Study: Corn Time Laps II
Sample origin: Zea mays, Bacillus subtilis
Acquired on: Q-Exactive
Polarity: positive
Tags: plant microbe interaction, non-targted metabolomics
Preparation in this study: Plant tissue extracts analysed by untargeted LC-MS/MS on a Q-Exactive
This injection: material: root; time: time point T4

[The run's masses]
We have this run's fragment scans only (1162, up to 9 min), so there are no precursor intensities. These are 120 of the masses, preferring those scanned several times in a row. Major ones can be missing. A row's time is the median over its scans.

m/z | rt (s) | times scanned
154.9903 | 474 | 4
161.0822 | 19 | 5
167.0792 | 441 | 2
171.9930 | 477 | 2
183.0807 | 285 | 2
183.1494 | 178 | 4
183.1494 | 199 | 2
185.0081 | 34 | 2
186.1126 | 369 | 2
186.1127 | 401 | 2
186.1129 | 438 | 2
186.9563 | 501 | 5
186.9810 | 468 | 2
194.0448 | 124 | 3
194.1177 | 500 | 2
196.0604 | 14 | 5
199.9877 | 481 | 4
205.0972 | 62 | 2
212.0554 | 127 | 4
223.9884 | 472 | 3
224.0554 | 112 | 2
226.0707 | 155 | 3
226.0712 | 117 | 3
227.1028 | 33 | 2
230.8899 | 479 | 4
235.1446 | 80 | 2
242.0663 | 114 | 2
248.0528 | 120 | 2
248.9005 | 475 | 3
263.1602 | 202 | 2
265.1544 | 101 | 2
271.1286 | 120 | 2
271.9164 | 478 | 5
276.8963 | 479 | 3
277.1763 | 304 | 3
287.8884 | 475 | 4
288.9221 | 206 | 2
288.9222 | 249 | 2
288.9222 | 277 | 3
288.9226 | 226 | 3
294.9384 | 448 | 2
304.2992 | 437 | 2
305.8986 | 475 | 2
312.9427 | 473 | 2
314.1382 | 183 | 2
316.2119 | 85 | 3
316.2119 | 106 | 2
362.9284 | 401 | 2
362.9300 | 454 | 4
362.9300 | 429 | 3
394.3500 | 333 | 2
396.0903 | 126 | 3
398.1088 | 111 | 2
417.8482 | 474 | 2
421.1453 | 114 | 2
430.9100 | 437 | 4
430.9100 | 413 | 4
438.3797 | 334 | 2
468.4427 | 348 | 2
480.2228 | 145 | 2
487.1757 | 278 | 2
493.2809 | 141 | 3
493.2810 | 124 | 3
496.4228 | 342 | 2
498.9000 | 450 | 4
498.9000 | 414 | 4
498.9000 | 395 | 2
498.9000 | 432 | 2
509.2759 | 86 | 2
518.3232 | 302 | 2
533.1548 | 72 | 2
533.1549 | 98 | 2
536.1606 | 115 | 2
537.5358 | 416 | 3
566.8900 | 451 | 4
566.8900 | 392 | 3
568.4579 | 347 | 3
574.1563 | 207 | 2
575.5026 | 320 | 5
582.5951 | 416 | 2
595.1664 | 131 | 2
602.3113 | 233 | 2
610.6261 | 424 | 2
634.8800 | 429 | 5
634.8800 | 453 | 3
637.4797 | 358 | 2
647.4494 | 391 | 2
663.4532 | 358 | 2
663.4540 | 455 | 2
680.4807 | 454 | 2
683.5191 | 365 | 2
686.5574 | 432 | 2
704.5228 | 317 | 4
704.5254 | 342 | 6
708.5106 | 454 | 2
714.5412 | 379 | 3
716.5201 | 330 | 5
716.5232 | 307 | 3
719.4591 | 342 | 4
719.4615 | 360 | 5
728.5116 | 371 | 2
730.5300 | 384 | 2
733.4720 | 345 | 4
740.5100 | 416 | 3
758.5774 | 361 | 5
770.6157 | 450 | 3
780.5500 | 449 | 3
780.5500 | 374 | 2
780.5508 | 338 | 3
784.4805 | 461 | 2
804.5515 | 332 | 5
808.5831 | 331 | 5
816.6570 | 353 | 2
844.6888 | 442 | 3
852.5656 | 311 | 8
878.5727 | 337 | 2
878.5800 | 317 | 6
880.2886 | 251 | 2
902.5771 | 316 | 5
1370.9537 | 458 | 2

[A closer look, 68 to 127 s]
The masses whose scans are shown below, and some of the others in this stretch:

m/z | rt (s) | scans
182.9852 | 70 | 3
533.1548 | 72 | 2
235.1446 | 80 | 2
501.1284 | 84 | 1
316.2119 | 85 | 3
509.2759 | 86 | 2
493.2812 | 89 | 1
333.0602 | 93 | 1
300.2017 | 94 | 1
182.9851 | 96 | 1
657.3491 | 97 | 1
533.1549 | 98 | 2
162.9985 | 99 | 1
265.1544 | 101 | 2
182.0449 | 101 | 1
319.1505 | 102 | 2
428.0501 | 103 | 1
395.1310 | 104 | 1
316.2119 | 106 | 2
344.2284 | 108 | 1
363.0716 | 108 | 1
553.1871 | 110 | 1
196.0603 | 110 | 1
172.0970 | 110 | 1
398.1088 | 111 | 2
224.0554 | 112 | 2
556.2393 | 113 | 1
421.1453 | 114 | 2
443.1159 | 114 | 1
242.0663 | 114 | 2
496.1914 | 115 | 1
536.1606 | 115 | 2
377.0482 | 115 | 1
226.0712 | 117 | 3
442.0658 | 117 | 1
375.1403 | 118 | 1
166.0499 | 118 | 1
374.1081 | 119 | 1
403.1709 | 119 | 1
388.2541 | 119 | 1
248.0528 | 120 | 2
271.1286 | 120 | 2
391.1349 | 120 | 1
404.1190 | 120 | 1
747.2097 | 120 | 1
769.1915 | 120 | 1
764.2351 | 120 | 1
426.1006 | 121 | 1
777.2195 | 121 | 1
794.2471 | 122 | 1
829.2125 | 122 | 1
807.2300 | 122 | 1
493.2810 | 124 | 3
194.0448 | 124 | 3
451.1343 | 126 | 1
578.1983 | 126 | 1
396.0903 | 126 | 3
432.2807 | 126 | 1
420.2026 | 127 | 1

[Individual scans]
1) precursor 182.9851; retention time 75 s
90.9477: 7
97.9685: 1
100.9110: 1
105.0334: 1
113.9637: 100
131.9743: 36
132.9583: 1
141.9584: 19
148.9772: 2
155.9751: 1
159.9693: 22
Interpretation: Likely inorganic or metal-containing ion.

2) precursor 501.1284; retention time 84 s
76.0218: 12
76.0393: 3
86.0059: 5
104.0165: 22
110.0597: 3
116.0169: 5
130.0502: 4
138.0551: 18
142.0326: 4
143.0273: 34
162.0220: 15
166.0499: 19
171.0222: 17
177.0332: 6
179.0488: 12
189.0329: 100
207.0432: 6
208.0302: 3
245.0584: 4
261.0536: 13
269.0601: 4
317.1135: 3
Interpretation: Tentative composition C19H25N4O10S+.
Peaks: 166.0499 C8H8NO3+; 162.0220 C5H8NO3S+; 143.0273 C5H7N2OS+; 138.0551 C7H8NO2+; 116.0169 C4H6NOS+; 104.0165 C3H6NOS+; 86.0059 C3H4NS+; 76.0218 C2H6NS+

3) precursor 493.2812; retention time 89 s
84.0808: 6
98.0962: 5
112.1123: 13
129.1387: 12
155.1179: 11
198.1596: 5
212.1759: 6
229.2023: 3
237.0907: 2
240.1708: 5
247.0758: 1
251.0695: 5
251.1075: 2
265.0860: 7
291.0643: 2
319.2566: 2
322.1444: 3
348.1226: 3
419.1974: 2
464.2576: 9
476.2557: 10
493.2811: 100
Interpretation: Tentatively O=C1C2c3cc(ccc3OC2c2ccc(O)cc2)C2CC(O)=NCCCN1CCCCNCCCN2 or a related isomer (C28H36N4O4, [M+H]+). Class: 2-arylbenzofuran flavonoids.
Candidates for C28H36N4O4 [M+H]+, with the chance of each: 0.42 O=C1C2c3cc(ccc3OC2c2ccc(O)cc2)C2CC(O)=NCCCN1CCCCNCCCN2; 0.13 O=C1CC2NCCCNCCCCN(CCCN1)C(=O)C1c3c(cccc32)OC1c1ccc(O)cc1; 0.06 O=C1CC2NCCCNCCCCN(CCCN1)C(=O)C=Cc1ccc(O)c(c1)Oc1ccc2cc1; 0.39 none of these
Peaks: 493.2811 C28H37N4O4+ precursor; 476.2557 C28H34N3O4+ (loss of NH3); 419.1974 C25H27N2O4+ (loss of C3H10N2); 348.1226 C21H18NO4+ (loss of C7H19N3); 322.1444 C20H20NO3+ (loss of C8H17N3O); 291.0643 C18H11O4+; 265.0860 C17H13O3+; 251.1075 C17H15O2+; 251.0695 C16H11O3+; 247.0758 C17H11O2+; 240.1708 C12H22N3O2+; 237.0907 C16H13O2+; 229.2023 C11H25N4O+; 212.1759 C11H22N3O+; 198.1596 C10H20N3O+; 155.1179 C8H15N2O+; 129.1387 C7H17N2+; 112.1123 C7H14N+; 98.0962 C6H12N+; 84.0808 C5H10N+

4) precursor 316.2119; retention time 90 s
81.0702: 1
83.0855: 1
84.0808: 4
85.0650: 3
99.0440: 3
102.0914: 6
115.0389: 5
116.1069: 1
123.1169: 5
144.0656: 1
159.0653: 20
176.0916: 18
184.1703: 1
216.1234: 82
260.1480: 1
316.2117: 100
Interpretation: [M+H]+ of C16H29NO5; best candidate, uncertain: COC(=O)CCC(=O)OCCN1C(C)(C)CC(O)CC1(C)C.
Candidates for C16H29NO5 [M+H]+, with the chance of each: 0.66 COC(=O)CCC(=O)OCCN1C(C)(C)CC(O)CC1(C)C; 0.06 C=C(CC(=O)OC)OOCCN1C(C)(C)CC(O)CC1(C)C; 0.03 COC(=O)CCC(=O)OCCN1C(C)(C)CCC(O)C1(C)C; 0.25 none of these
Peaks: 316.2117 C16H30NO5+ precursor; 216.1234 C10H18NO4+ (loss of C6H12O); 176.0916 C7H14NO4+ (loss of C9H16O); 159.0653 C7H11O4+ (loss of C9H19NO); 123.1169 C9H15+ (loss of C7H15NO5); 115.0389 C5H7O3+; 102.0914 C5H12NO+; 85.0650 C5H9O+; 84.0808 C5H10N+

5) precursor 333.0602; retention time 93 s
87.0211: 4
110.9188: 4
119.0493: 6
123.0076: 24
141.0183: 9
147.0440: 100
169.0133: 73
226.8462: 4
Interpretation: Likely formula C16H12O8 ([M+H]+, ion C16H13O8+).
Candidates for C16H12O8 [M+H]+, with the chance of each: 0.17 O=C(O)C=Cc1ccc(OC(=O)c2cc(O)c(O)c(O)c2O)cc1 (in silico); 0.83 none of these
Peaks: 169.0133 C7H5O5+ (loss of C9H8O3); 147.0440 C9H7O2+ (loss of C7H6O6); 141.0183 C6H5O4+ (loss of C10H8O4); 119.0493 C8H7O+

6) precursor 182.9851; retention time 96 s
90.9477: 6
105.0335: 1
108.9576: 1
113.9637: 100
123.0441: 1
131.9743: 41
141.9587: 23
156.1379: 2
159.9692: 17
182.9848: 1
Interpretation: Likely inorganic or metal-containing ion.

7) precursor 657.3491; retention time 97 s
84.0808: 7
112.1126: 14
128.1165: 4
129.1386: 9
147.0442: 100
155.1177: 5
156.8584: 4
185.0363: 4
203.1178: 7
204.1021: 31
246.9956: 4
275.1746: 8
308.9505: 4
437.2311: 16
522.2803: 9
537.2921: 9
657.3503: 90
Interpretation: Tentative composition C34H49N4O9+.
Candidates for C34H48N4O9 [M+H]+, with the chance of each: 0.11 O=C1CC(c2ccc(O)cc2)NCCCNCCCCN(C(=O)C=Cc2ccc(OC3OC(CO)C(O)C(O)C3O)cc2)CCCN1 (in silico); 0.03 O=C1CC(c2ccc(OC3OC(CO)C(O)C(O)C3O)cc2)NCCCNCCCCN(C(=O)C=Cc2ccc(O)cc2)CCCN1 (in silico); 0.86 none of these
Peaks: 657.3503 C34H49N4O9+ precursor; 537.2921 C26H41N4O8+ (loss of C8H8O); 522.2803 C26H40N3O8+ (loss of C8H9NO); 437.2311 C27H33O5+; 275.1746 C16H23N2O2+; 204.1021 C12H14NO2+; 203.1178 C12H15N2O+; 155.1177 C8H15N2O+; 147.0442 C9H7O2+; 129.1386 C7H17N2+; 112.1126 C7H14N+; 84.0808 C5H10N+

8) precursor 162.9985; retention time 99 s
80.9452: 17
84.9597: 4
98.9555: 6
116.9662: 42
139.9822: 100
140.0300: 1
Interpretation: Likely inorganic or metal-containing ion.

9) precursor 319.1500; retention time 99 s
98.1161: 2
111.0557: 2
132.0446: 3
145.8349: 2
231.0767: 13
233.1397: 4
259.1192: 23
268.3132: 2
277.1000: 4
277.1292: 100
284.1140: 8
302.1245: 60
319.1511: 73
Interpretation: Tentative composition C14H19N6O3+.
Peaks: 319.1511 C14H19N6O3+ precursor; 302.1245 C14H16N5O3+ (loss of NH3); 284.1140 C14H14N5O2+ (loss of H2O + NH3); 277.1292 C13H17N4O3+ (loss of CH2N2); 259.1192 C13H15N4O2+ (loss of CH4N2O); 233.1397 C12H17N4O+ (loss of C2H2N2O2); 231.0767 C12H11N2O3+ (loss of C2H8N4)

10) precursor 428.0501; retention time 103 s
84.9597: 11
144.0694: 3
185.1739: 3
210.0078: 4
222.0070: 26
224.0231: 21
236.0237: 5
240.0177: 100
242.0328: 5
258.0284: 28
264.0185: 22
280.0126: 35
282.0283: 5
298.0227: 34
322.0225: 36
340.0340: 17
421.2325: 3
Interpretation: Formula candidates: C13H18NO13S+, score 0.14. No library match.

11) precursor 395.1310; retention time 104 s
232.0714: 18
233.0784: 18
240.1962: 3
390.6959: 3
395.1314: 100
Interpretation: Likely formula C17H24O9 ([M+Na]+, ion C17H24NaO9+).
Candidates for C17H24O9 [M+Na]+, with the chance of each: 0.06 C=CCc1cc(OC2OC(CO)C(O)C(O)C2O)c(OC)c(OC)c1O (in silico); 0.06 COc1cc(C=CCO)cc(CO)c1OC1OC(CO)C(O)C(O)C1O; 0.05 COc1ccc(C=CCO)c(OC)c1OC1OC(CO)C(O)C(O)C1O; 0.03 C=CCc1cc(OC)c(OC2OC(CO)C(O)C(O)C2O)c(O)c1OC (in silico); 0.80 none of these
Peaks: 395.1314 C17H24NaO9+ precursor; 233.0784 C11H14NaO4+ (loss of C6H10O5); 232.0714 C11H13NaO4+•

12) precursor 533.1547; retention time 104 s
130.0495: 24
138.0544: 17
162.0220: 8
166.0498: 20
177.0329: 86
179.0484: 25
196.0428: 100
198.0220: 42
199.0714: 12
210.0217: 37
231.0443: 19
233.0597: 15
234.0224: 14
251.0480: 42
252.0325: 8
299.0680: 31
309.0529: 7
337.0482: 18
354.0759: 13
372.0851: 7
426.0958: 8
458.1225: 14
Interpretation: Likely formula C20H28N4O11S ([M+H]+, ion C20H29N4O11S+). Class: Carboxylic acids and derivatives.
Peaks: 458.1225 C18H24N3O9S+ (loss of C2H5NO2); 426.0958 C17H20N3O8S+ (loss of C3H9NO3); 372.0851 C14H18N3O7S+ (loss of C6H11NO4); 354.0759 C14H16N3O6S+ (loss of C6H13NO5); 337.0482 C14H13N2O6S+ (loss of C6H16N2O5); 309.0529 C13H13N2O5S+; 252.0325 C11H10NO4S+; 234.0224 C11H8NO3S+; 210.0217 C9H8NO3S+; 199.0714 C8H11N2O4+; 198.0220 C8H8NO3S+; 196.0428 C9H10NO2S+; 166.0498 C8H8NO3+; 162.0220 C5H8NO3S+; 138.0544 C7H8NO2+; 130.0495 C5H8NO3+

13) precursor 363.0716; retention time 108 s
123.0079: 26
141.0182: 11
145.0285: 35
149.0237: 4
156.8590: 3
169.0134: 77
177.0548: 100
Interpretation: Likely formula C17H14O9 ([M+H]+, ion C17H15O9+).
Peaks: 177.0548 C10H9O3+ (loss of C7H6O6); 169.0134 C7H5O5+ (loss of C10H10O4); 145.0285 C9H5O2+; 141.0182 C6H5O4+

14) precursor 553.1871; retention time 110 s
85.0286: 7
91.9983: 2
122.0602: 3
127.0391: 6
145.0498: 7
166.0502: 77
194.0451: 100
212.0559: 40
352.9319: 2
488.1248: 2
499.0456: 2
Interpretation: Tentatively DIBOA dihexose, COc1ccc2c(c1)OC(OC1OC(CO)C(O)C(OC3OC(CO)C(O)C(O)C3O)C1O)C(=O)N2O or a related isomer (C21H29NO15, [M+NH4]+). Class: Benzoxazines.
Candidates for C21H29NO15 [M+NH4]+, with the chance of each: 0.26 DIBOA dihexose, COc1ccc2c(c1)OC(OC1OC(CO)C(O)C(OC3OC(CO)C(O)C(O)C3O)C1O)C(=O)N2O; 0.13 COc1ccc2c(c1)OC(OC1OC(CO)C(O)C(O)C1O)C(=O)N2OC1OC(CO)C(O)C(O)C1O; 0.05 COc1ccc2c(c1)OC(OC1OC(COC3OC(CO)C(O)C(O)C3O)C(O)C(O)C1O)C(=O)N2O (in silico); 0.03 COc1ccc2c(c1)OC(OC1OC(CO)C(OC3OC(CO)C(O)C(O)C3O)C(O)C1O)C(=O)N2O (in silico); 0.03 DIMBOA + O-Hex-Hex, COc1ccc2c(c1)OC(OC1OC(CO)C(O)C(O)C1OC1OC(CO)C(O)C(O)C1O)C(=O)N2O (in silico); 0.50 none of these
Peaks: 212.0559 C9H10NO5+; 194.0451 C9H8NO4+; 166.0502 C8H8NO3+; 145.0498 C6H9O4+; 127.0391 C6H7O3+; 85.0286 C4H5O2+

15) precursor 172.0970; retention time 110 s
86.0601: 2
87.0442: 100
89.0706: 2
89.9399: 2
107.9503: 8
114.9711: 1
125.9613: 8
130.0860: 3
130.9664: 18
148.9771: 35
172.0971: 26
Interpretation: Ion formula C8H14NO3+; adduct and structure open. A better scan would help confirm this.
Peaks: 172.0971 C8H14NO3+ precursor; 87.0442 C4H7O2+ (loss of C4H7NO)

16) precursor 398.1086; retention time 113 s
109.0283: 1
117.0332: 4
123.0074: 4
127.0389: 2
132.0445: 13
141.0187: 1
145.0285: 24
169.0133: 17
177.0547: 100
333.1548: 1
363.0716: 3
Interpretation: Likely formula C17H19NO10 ([M+H]+, ion C17H20NO10+). Class: Organooxygen compounds. A better scan would help confirm this.
Candidates for C17H19NO10 [M+H]+, with the chance of each: 0.16 O=C(O)CC(=O)OCC1OC(OC2C(O)=Nc3ccccc32)C(O)C(O)C1O (in silico); 0.84 none of these
Peaks: 177.0547 C10H9O3+; 169.0133 C7H5O5+; 145.0285 C9H5O2+; 132.0445 C8H6NO+

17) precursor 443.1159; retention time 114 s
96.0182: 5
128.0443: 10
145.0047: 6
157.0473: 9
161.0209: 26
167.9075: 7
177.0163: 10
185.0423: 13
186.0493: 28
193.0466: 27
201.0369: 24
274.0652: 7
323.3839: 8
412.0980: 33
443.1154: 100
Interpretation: Tentative composition C17H24NaO12+.
Peaks: 443.1154 C17H24NaO12+ precursor; 412.0980 C16H21NaO11+•; 201.0369 C6H10NaO6+; 193.0466 C8H10NaO4+; 185.0423 C6H10NaO5+; 177.0163 C7H6NaO4+; 161.0209 C7H6NaO3+; 157.0473 C5H10NaO4+

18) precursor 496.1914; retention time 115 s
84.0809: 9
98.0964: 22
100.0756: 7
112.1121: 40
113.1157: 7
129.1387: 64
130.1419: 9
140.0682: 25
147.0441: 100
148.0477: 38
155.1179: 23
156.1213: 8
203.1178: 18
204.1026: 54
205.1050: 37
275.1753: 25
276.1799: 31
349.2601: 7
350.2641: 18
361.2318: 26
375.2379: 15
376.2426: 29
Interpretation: Small ions: 155.1179 C8H15N2O+, 129.1387 C7H17N2+, 112.1121 C7H14N+, 98.0964 C6H12N+, 84.0809 C5H10N+. No formula scored well. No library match.

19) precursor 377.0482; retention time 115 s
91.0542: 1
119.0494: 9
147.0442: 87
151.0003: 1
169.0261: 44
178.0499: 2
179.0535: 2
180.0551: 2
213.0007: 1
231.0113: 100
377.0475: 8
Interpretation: [M+Na]+ of C15H14O10; best candidate, uncertain: O=C(O)CC(O)(C(=O)O)C(OC(=O)C=Cc1ccc(O)cc1)C(=O)O.
Candidates for C15H14O10 [M+Na]+, with the chance of each: 0.61 O=C(O)CC(O)(C(=O)O)C(OC(=O)C=Cc1ccc(O)cc1)C(=O)O; 0.39 none of these
Peaks: 377.0475 C15H14NaO10+ precursor; 231.0113 C6H8NaO8+ (loss of C9H6O2); 169.0261 C9H6NaO2+; 147.0442 C9H7O2+; 119.0494 C8H7O+

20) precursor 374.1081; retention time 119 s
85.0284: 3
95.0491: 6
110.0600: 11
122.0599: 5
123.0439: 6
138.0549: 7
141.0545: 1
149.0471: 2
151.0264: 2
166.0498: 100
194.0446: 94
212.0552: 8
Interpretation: Level 3: C15H19NO10 | [M+H]+ | DIMBOA + O-Hex or isomer | COc1ccc2c(c1)OC(OC1OC(CO)C(O)C(O)C1O)C(=O)N2O. Compound class: Organic oxygen compounds > Organooxygen compounds.
Peaks: 212.0552 C9H10NO5+ (loss of C6H10O5); 194.0446 C9H8NO4+ (loss of C6H12O6); 166.0498 C8H8NO3+; 138.0549 C7H8NO2+; 122.0599 C7H8NO+; 110.0600 C6H8NO+; 95.0491 C6H7O+; 85.0284 C4H5O2+

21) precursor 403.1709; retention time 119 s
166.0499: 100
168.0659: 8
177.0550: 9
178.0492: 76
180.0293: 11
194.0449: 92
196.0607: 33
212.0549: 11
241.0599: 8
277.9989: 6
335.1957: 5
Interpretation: Formula candidates: C17H27N2O9+, score 0.72. If C17H27N2O9+: assigned ions: 212.0549 C9H10NO5+, 196.0607 C9H10NO4+, 194.0449 C9H8NO4+, 180.0293 C8H6NO4+, 178.0492 C9H8NO3+, 177.0550 C10H9O3+, 168.0659 C8H10NO3+, 166.0499 C8H8NO3+. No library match.

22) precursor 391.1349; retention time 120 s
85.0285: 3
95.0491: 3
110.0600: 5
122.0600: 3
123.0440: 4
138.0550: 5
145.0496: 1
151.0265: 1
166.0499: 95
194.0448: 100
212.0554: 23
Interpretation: Elutes with scan 20, and the two masses fit one molecule, C15H19NO10, as [M+H]+ there and [M+NH4]+ here. [M+NH4]+ of C15H19NO10; probably DIMBOA + O-Hex, COc1ccc2c(c1)OC(OC1OC(CO)C(O)C(O)C1O)C(=O)N2O or a near isomer. Class: Organooxygen compounds.
Peaks: 212.0554 C9H10NO5+ (loss of C6H13NO5); 194.0448 C9H8NO4+ (loss of C6H15NO6); 166.0499 C8H8NO3+; 138.0550 C7H8NO2+; 123.0440 C7H7O2+; 110.0600 C6H8NO+

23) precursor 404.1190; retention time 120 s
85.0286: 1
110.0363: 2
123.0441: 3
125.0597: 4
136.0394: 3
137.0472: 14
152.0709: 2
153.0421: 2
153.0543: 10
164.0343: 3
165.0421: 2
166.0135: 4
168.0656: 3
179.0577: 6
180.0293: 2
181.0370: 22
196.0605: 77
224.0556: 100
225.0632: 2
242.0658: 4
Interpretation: Tentatively COc1ccc2c(c1OC)OC(OC1OC(CO)C(O)C(O)C1O)C(=O)N2O or a related isomer (C16H21NO11, [M+H]+). Class: Organooxygen compounds.
Peaks: 224.0556 C10H10NO5+ (loss of C6H12O6); 196.0605 C9H10NO4+; 181.0370 C8H7NO4+•; 153.0543 C8H9O3+; 137.0472 C7H7NO2+•

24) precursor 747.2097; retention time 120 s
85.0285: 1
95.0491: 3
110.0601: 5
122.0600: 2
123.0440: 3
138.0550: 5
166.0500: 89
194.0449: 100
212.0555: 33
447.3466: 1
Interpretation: Appears at about the same time as scan 22, and together they fit one molecule, C15H19NO10, as [M+NH4]+ there and [2M+H]+ here. That would make the ion C30H39N2O20+.
Peaks: 212.0555 C9H10NO5+; 194.0449 C9H8NO4+; 166.0500 C8H8NO3+; 138.0550 C7H8NO2+; 110.0601 C6H8NO+

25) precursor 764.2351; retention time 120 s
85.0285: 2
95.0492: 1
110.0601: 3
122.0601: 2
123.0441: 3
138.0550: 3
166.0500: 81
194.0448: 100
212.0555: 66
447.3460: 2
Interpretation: Elutes with scan 22, and the two masses fit one molecule, C15H19NO10, as [M+NH4]+ there and [2M+NH4]+ here. Tentatively DIMBOA + O-Hex, COc1ccc2c(c1)OC(OC1OC(CO)C(O)C(O)C1O)C(=O)N2O or a related isomer (C15H19NO10, [2M+NH4]+). This ion alone may not settle the call.
Peaks: 212.0555 C9H10NO5+; 194.0448 C9H8NO4+; 166.0500 C8H8NO3+

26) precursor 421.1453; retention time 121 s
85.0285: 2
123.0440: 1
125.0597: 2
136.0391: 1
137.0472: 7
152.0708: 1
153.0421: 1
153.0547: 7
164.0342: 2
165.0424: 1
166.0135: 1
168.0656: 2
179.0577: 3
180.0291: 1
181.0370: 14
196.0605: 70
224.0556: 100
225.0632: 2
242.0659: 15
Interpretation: [M+NH4]+ of C16H21NO11; probably COc1ccc2c(c1OC)OC(OC1OC(CO)C(O)C(O)C1O)C(=O)N2O or a near isomer. Class: Organooxygen compounds.
Peaks: 242.0659 C10H12NO6+ (loss of C6H13NO5); 224.0556 C10H10NO5+ (loss of C6H15NO6); 196.0605 C9H10NO4+; 181.0370 C8H7NO4+•; 153.0547 C8H9O3+

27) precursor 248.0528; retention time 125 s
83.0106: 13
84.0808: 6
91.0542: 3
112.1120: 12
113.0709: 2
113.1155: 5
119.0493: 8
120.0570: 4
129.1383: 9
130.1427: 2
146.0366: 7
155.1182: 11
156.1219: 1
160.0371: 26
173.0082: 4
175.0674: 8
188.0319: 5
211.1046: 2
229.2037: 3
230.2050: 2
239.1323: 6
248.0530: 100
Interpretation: [M+Na]+ of C10H11NO5; best candidate, uncertain: HDMBOA, COc1ccc2c(c1)OC(O)C(=O)N2OC. This ion alone may not settle the call.
Peaks: 248.0530 C10H11NNaO5+ precursor; 188.0319 C8H7NNaO3+ (loss of C2H4O2); 173.0082 C7H4NNaO3+•; 160.0371 C7H7NNaO2+ (loss of C3H4O3); 146.0366 C9H6O2+•; 120.0570 C8H8O+•; 119.0493 C8H7O+ (loss of C2H4NNaO4); 91.0542 C7H7+ (loss of C3H4NNaO5); 83.0106 C2H4NaO2+ (loss of C8H7NO3)

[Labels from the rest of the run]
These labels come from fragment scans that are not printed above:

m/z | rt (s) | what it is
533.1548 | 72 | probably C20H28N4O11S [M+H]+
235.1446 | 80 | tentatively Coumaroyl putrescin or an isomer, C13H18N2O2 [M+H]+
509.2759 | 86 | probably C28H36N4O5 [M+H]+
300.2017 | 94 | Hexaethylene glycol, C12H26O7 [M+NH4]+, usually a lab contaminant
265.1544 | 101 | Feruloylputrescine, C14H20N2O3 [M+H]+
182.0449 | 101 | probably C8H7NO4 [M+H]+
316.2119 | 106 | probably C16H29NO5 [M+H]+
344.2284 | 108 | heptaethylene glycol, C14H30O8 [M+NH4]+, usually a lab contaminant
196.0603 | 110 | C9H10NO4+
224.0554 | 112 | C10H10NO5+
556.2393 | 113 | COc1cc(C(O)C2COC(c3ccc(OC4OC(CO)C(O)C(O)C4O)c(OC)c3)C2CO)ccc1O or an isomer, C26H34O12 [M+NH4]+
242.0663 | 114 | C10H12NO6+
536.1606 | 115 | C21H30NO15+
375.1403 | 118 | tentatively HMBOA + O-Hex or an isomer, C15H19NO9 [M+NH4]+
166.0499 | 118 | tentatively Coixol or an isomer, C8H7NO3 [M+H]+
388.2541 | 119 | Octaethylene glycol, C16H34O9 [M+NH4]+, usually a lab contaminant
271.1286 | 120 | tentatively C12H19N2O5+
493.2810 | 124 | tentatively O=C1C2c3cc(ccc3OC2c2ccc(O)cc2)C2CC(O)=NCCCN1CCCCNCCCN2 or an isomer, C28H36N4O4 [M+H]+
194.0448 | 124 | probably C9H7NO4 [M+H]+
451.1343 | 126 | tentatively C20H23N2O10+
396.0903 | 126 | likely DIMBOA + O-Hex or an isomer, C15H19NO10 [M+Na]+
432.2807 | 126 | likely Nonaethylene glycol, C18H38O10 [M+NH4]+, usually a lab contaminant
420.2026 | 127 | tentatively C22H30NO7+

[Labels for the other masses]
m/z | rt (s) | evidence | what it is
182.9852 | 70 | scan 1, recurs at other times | probably an inorganic or metal-containing ion (perhaps background, or a peak's tail)
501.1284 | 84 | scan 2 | tentatively C19H25N4O10S+
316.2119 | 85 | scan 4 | tentatively COC(=O)CCC(=O)OCCN1C(C)(C)CC(O)CC1(C)C, C16H29NO5 [M+H]+, usually a lab contaminant
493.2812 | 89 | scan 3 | tentatively O=C1C2c3cc(ccc3OC2c2ccc(O)cc2)C2CC(O)=NCCCN1CCCCNCCCN2 or an isomer, C28H36N4O4 [M+H]+
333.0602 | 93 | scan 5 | probably C16H12O8 [M+H]+
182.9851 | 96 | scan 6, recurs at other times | probably an inorganic or metal-containing ion (perhaps background, or a peak's tail)
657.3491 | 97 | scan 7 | tentatively C34H49N4O9+
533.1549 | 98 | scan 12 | probably C20H28N4O11S [M+H]+
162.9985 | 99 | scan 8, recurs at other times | probably an inorganic or metal-containing ion (perhaps background, or a peak's tail)
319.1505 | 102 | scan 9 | tentatively C14H19N6O3+
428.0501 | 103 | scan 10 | not assigned
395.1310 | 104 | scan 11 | probably C17H24O9 [M+Na]+
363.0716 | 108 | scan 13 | probably C17H14O9 [M+H]+
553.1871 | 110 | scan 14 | tentatively DIBOA dihexose or an isomer, C21H29NO15 [M+NH4]+
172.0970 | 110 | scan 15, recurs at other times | probably C8H14NO3+ (perhaps background, or a peak's tail)
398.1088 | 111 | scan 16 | probably C17H19NO10 [M+H]+
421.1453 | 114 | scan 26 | likely COc1ccc2c(c1OC)OC(OC1OC(CO)C(O)C(O)C1O)C(=O)N2O or an isomer, C16H21NO11 [M+NH4]+
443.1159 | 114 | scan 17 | tentatively C17H24NaO12+
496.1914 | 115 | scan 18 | not assigned
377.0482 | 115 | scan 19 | tentatively O=C(O)CC(O)(C(=O)O)C(OC(=O)C=Cc1ccc(O)cc1)C(=O)O, C15H14O10 [M+Na]+
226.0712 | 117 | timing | probably [M+H]+ of the molecule that gives 248.0528 (tentatively HDMBOA)
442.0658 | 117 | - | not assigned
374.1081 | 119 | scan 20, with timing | probably [M+H]+ of the molecule that gives 391.1349 (likely DIMBOA + O-Hex or an isomer)
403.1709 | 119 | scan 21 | not assigned
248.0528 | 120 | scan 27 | tentatively HDMBOA, C10H11NO5 [M+Na]+
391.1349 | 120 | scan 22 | likely DIMBOA + O-Hex or an isomer, C15H19NO10 [M+NH4]+
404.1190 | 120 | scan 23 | tentatively COc1ccc2c(c1OC)OC(OC1OC(CO)C(O)C(O)C1O)C(=O)N2O or an isomer, C16H21NO11 [M+H]+
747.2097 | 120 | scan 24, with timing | probably [2M+H]+ of the molecule that gives 391.1349 (likely DIMBOA + O-Hex or an isomer)
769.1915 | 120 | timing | probably [2M+Na]+ of the molecule that gives 391.1349 (likely DIMBOA + O-Hex or an isomer)
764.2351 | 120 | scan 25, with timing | probably [2M+NH4]+ of the molecule that gives 391.1349 (likely DIMBOA + O-Hex or an isomer)
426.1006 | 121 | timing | probably [M+Na]+ of the molecule that gives 404.1190 (C16H21NO11)
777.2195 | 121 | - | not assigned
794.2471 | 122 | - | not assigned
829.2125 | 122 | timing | probably [2M+Na]+ of the molecule that gives 404.1190 (C16H21NO11)
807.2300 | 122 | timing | probably [2M+H]+ of the molecule that gives 404.1190 (C16H21NO11)
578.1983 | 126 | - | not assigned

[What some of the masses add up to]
- At 120 s, 2 masses probably come from one molecule, tentatively HDMBOA (C10H11NO5): 248.0528 [M+Na]+ and 226.0712 [M+H]+.
- At 120 s, 5 masses probably come from one molecule, likely DIMBOA + O-Hex or an isomer (C15H19NO10): 391.1349 [M+NH4]+, 374.1081 [M+H]+, 747.2097 [2M+H]+, 769.1915 [2M+Na]+ and 764.2351 [2M+NH4]+.
- At 120 s, 4 masses probably come from one molecule, tentatively COc1ccc2c(c1OC)OC(OC1OC(CO)C(O)C(O)C1O)C(=O)N2O or an isomer (C16H21NO11): 404.1190 [M+H]+, 426.1006 [M+Na]+, 807.2300 [2M+H]+ and 829.2125 [2M+Na]+.